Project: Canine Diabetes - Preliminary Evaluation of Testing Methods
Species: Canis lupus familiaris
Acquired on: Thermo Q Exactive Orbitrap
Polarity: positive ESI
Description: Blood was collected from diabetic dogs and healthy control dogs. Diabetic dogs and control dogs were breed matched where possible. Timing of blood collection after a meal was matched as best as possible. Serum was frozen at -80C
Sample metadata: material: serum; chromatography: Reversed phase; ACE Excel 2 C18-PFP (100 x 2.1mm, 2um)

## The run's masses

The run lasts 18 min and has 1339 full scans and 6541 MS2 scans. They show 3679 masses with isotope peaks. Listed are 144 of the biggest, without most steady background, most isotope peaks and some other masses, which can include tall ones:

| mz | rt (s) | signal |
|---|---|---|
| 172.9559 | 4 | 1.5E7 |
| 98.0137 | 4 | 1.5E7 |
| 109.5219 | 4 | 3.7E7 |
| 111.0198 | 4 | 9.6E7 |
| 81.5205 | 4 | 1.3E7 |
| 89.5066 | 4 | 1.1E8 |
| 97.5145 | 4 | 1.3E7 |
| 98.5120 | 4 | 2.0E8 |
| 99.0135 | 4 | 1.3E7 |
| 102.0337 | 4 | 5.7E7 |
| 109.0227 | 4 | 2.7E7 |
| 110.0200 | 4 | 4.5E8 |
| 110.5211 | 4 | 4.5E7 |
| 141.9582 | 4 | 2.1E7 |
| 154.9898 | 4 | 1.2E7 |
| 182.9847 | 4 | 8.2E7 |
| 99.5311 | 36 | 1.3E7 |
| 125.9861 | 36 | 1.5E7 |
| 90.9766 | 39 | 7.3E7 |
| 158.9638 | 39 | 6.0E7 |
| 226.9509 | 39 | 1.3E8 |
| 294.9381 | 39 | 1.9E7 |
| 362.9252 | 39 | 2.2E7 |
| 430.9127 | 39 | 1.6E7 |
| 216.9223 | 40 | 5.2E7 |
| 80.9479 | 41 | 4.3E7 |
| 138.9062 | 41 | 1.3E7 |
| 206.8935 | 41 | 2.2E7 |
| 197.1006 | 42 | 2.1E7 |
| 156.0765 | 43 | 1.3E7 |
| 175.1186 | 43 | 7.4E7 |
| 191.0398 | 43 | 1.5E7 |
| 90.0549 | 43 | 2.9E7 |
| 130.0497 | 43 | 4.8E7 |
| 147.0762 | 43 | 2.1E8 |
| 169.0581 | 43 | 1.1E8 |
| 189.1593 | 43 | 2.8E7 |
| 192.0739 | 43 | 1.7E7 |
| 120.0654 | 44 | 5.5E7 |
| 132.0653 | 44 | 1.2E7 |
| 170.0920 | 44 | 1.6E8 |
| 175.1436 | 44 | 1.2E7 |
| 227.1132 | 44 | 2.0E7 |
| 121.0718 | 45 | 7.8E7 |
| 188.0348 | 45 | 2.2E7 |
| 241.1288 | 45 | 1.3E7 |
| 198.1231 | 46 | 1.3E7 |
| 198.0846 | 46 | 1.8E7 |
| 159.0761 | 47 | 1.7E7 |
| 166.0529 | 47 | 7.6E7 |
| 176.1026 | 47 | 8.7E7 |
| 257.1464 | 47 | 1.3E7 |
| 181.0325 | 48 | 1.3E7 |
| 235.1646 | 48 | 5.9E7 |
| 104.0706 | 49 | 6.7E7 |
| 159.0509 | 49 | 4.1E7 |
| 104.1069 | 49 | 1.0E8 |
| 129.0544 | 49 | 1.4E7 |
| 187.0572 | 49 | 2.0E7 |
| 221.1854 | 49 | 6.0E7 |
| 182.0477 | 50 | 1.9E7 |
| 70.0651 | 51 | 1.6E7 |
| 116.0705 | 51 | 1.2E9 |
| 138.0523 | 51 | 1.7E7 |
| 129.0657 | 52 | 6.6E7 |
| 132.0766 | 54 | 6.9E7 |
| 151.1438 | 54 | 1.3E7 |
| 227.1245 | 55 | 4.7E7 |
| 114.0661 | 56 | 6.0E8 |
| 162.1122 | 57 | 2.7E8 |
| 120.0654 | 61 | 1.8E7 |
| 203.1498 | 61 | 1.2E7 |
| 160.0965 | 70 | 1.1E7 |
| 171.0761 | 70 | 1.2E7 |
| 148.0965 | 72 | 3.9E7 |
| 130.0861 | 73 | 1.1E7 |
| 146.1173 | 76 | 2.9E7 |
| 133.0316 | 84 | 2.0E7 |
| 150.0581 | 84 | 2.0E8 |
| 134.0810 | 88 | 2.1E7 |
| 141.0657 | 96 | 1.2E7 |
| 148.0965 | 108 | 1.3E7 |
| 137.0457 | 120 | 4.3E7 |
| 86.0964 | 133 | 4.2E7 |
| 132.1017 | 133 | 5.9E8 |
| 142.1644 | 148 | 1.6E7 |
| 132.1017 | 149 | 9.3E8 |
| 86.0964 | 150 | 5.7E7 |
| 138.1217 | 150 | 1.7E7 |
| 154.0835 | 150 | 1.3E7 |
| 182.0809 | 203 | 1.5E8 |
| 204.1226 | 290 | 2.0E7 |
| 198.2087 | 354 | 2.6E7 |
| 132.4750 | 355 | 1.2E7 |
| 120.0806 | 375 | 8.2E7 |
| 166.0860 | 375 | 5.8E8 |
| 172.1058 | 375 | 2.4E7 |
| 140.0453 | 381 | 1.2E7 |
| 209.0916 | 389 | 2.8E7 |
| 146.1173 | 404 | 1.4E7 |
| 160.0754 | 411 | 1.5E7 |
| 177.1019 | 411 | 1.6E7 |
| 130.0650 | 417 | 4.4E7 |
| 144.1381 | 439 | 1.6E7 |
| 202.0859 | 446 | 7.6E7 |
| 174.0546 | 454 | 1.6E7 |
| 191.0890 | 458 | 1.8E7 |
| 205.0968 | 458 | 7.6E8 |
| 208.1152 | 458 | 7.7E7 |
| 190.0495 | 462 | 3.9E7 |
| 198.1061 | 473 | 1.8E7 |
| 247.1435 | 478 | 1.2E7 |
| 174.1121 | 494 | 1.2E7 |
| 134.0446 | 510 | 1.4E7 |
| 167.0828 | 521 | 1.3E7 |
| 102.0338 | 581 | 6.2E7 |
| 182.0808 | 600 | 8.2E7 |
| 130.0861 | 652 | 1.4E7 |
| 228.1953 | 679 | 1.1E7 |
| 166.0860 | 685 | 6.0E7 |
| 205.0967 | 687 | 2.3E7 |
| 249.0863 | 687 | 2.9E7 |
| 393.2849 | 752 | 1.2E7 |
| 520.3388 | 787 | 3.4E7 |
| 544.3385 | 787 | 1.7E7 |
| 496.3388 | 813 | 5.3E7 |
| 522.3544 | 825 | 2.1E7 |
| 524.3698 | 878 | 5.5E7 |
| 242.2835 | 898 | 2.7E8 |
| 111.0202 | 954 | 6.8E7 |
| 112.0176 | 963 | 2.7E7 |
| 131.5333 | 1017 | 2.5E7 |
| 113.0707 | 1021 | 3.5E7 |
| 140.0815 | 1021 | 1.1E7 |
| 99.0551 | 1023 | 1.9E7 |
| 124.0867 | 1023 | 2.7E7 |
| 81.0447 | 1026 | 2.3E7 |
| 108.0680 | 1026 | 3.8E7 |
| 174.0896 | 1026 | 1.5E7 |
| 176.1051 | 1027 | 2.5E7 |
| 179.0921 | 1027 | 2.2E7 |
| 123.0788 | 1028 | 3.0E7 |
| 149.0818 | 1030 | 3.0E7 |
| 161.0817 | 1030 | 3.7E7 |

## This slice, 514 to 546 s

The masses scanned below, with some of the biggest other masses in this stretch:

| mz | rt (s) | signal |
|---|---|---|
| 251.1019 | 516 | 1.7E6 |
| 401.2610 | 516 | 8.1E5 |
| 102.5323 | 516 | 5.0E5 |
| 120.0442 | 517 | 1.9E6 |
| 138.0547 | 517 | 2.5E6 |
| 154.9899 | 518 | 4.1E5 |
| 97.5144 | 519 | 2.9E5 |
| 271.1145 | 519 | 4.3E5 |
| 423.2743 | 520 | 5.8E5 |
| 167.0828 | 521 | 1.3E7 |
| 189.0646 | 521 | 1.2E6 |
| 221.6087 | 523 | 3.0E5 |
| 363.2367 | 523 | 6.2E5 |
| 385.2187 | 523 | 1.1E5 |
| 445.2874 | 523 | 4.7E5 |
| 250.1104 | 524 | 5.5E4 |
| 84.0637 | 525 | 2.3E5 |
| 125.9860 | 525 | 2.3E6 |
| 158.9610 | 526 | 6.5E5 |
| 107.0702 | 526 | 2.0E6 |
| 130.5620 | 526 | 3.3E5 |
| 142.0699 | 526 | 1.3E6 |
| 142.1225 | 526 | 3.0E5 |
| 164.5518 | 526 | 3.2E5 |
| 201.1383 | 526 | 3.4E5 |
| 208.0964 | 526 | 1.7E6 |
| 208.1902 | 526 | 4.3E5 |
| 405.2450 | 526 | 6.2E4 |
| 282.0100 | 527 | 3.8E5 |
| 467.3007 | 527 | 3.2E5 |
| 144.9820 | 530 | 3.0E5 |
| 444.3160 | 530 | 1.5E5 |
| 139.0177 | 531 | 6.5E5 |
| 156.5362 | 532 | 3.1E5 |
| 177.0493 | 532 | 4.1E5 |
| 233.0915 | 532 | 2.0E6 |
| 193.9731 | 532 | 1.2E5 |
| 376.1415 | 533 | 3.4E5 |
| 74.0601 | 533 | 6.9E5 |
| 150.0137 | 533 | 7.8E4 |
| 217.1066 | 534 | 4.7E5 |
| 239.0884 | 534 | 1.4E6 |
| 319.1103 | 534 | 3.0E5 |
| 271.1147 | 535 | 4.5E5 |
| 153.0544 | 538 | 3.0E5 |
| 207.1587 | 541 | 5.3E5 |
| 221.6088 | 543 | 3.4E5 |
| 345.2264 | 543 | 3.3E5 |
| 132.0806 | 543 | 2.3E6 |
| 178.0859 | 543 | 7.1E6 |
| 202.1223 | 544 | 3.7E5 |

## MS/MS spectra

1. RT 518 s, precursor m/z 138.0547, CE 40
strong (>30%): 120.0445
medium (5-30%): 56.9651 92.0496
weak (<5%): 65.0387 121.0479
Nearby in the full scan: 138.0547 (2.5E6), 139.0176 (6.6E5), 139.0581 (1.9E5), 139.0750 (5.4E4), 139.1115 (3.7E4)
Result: The ion is C7H8NO2+.
Peak formulas, by exact mass: m/z 120.0445 C7H6NO+ | m/z 92.0496 C6H6N+ | m/z 65.0387 C5H5+

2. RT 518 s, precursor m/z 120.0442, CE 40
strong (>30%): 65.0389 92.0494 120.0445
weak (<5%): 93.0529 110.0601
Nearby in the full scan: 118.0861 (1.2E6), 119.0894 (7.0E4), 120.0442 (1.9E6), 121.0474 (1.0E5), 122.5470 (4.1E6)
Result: Elutes with scan 1, whose fragments include this mass, so it may be a piece formed before the scan. Going by this scan only: The ion is C7H6NO+.
Peak formulas, by exact mass: m/z 120.0445 C7H6NO+ (precursor) | m/z 92.0494 C6H6N+ | m/z 65.0389 C5H5+

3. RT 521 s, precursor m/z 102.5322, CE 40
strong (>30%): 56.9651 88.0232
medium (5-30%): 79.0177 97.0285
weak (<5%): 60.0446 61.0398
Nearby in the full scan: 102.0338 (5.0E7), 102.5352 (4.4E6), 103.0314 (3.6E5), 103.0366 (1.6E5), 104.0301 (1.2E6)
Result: No formula scored well. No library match. The spectrum may be mixed.

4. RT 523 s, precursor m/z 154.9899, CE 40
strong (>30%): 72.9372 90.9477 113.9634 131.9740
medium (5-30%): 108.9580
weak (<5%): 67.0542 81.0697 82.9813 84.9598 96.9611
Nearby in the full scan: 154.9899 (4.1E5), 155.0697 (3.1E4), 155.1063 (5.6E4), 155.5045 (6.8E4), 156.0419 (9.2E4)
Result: Likely inorganic or metal-containing ion.

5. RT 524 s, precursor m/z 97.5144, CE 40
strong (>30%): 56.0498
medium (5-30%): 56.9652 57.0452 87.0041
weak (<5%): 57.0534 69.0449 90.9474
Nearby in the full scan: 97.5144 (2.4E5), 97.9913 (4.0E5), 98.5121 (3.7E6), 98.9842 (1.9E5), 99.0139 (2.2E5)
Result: No formula scored well. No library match. The spectrum may be mixed.

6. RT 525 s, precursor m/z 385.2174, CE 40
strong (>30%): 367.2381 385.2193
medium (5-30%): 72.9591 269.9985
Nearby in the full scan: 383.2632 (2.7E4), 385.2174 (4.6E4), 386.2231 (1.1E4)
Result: Best ion formula, uncertain: C18H34NaO7+. This ion alone may not settle the call.

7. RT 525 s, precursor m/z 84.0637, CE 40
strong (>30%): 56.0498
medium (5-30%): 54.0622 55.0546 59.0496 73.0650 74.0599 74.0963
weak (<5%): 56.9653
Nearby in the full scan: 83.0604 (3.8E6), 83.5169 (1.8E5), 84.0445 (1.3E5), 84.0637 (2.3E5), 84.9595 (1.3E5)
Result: Likely formula C4H6N2 ([M+H]+, ion C4H7N2+). The selected precursor is its M+1 isotope peak. The spectrum may be mixed.

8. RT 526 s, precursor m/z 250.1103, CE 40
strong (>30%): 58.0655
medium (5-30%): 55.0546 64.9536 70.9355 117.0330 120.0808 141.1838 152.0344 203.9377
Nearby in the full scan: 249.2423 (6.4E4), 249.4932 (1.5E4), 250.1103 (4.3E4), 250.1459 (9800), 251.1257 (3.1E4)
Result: Best ion formula, uncertain: C10H20NO4S+.
Peak formulas, by exact mass: m/z 120.0808 C8H10N+ | m/z 117.0330 C8H5O+ | m/z 58.0655 C3H8N+ | m/z 55.0546 C4H7+

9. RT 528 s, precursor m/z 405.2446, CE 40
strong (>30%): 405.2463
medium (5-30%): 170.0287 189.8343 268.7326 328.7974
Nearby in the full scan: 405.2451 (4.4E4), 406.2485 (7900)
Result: Best ion formula, uncertain: C18H38NaO8+. This ion alone may not settle the call.

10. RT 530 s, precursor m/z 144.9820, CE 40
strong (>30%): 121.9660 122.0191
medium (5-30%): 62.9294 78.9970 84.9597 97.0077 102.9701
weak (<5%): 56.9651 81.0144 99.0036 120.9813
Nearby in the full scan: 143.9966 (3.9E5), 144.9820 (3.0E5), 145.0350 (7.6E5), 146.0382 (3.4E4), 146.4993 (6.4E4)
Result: Likely inorganic or metal-containing ion. The spectrum may be mixed.

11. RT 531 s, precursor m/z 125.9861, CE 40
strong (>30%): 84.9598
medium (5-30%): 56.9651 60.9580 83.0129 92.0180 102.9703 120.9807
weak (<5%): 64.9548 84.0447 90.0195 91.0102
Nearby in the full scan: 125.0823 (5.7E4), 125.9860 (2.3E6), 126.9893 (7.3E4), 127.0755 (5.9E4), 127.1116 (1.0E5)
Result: Likely inorganic or metal-containing ion.

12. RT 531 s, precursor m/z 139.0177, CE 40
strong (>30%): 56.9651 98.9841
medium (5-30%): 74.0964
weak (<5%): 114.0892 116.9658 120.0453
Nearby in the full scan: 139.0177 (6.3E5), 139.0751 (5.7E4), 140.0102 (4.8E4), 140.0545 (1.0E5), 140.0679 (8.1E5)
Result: Likely inorganic or metal-containing ion.

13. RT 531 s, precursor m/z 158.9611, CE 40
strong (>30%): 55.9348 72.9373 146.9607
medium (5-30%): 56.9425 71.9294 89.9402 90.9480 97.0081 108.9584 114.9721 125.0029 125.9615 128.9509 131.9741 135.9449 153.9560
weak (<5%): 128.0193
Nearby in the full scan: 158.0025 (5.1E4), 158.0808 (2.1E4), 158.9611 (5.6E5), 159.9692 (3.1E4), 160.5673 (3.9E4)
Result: Likely inorganic or metal-containing ion.

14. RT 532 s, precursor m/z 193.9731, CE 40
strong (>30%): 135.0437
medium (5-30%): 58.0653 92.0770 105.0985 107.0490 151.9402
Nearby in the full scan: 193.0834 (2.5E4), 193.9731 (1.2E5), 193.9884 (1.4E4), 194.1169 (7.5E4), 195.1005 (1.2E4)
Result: No formula scored well. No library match.

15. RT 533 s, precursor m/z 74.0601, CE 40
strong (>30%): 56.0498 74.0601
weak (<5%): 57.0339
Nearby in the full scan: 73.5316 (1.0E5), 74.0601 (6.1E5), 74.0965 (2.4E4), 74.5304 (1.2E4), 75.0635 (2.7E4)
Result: [M+H]+ of C3H7NO; best candidate, uncertain: Aminoacetone, CC(=O)CN.
Chance of each structure for C3H7NO [M+H]+: Aminoacetone, CC(=O)CN: 0.52 | none of these: 0.48
Peak formulas, by exact mass: m/z 74.0601 C3H8NO+ (precursor) | m/z 57.0339 C3H5O+ | m/z 56.0498 C3H6N+

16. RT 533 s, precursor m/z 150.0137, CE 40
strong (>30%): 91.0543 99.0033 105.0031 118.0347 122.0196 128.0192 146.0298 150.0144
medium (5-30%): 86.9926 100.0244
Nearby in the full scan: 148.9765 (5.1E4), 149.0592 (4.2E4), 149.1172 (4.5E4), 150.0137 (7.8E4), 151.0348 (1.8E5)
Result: Mass differences fit CO to 122.0196. No formula scored well. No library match.

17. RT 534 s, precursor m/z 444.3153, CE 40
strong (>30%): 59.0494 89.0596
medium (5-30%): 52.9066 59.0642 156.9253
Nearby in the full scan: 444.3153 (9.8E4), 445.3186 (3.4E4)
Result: No formula scored well. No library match.

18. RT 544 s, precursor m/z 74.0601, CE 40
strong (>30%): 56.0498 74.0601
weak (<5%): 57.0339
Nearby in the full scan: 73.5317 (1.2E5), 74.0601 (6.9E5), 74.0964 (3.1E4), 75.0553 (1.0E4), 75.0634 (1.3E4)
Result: [M+H]+ of C3H7NO; best candidate, uncertain: Aminoacetone, CC(=O)CN.
Chance of each structure for C3H7NO [M+H]+: Aminoacetone, CC(=O)CN: 0.52 | none of these: 0.48
Peak formulas, by exact mass: m/z 74.0601 C3H8NO+ (precursor) | m/z 57.0339 C3H5O+ | m/z 56.0498 C3H6N+

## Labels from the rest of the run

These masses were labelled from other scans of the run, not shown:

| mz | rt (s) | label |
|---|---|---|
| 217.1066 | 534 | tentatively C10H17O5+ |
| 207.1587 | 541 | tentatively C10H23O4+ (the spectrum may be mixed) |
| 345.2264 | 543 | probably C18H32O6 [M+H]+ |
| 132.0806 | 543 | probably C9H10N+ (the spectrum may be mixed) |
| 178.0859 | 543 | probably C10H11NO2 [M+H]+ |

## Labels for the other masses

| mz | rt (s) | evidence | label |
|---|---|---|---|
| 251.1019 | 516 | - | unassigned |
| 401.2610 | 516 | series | probably a PEG-type polymer or detergent, in a series with steps of C2H4O |
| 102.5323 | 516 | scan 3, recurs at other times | unassigned (perhaps background, or a peak's tail) |
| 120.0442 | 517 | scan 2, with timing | C7H6NO+, probably an in-source fragment of the molecule that gives 138.0547 (C7H8NO2+) |
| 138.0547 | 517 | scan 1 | C7H8NO2+ |
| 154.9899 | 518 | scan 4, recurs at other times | probably an inorganic or metal-containing ion (perhaps background, or a peak's tail) |
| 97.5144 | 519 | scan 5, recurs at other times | unassigned (perhaps background, or a peak's tail) |
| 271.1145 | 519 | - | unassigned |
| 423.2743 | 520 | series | probably a PEG-type polymer or detergent, in a series with steps of C2H4O |
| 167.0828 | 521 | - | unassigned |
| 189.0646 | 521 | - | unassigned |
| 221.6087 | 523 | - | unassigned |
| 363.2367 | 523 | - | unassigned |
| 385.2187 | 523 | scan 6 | tentatively C18H34NaO7+ |
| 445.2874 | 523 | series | probably a PEG-type polymer or detergent, in a series with steps of C2H4O |
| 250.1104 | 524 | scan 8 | tentatively C10H20NO4S+ |
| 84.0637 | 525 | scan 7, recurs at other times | perhaps an isotope peak of C4H7N2+ (perhaps background, or a peak's tail) |
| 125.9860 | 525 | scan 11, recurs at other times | probably an inorganic or metal-containing ion (perhaps background, or a peak's tail) |
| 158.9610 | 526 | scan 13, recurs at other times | probably an inorganic or metal-containing ion (perhaps background, or a peak's tail) |
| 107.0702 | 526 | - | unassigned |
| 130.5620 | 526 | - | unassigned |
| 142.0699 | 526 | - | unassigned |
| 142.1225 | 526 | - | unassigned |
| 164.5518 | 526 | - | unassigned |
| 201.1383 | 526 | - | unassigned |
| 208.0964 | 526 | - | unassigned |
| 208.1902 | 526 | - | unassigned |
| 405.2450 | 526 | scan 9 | tentatively C18H38NaO8+ |
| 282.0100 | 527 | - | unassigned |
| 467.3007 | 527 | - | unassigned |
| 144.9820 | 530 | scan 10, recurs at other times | probably an inorganic or metal-containing ion (perhaps background, or a peak's tail) |
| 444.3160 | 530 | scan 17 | unassigned |
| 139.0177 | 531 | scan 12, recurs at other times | probably an inorganic or metal-containing ion (perhaps background, or a peak's tail) |
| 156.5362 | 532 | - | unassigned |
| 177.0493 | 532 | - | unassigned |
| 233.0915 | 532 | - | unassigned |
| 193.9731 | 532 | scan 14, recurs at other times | unassigned (perhaps background, or a peak's tail) |
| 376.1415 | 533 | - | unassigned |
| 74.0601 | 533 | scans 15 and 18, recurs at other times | tentatively Aminoacetone, C3H7NO [M+H]+ (perhaps background, or a peak's tail) |
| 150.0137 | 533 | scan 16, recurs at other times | unassigned (perhaps background, or a peak's tail) |
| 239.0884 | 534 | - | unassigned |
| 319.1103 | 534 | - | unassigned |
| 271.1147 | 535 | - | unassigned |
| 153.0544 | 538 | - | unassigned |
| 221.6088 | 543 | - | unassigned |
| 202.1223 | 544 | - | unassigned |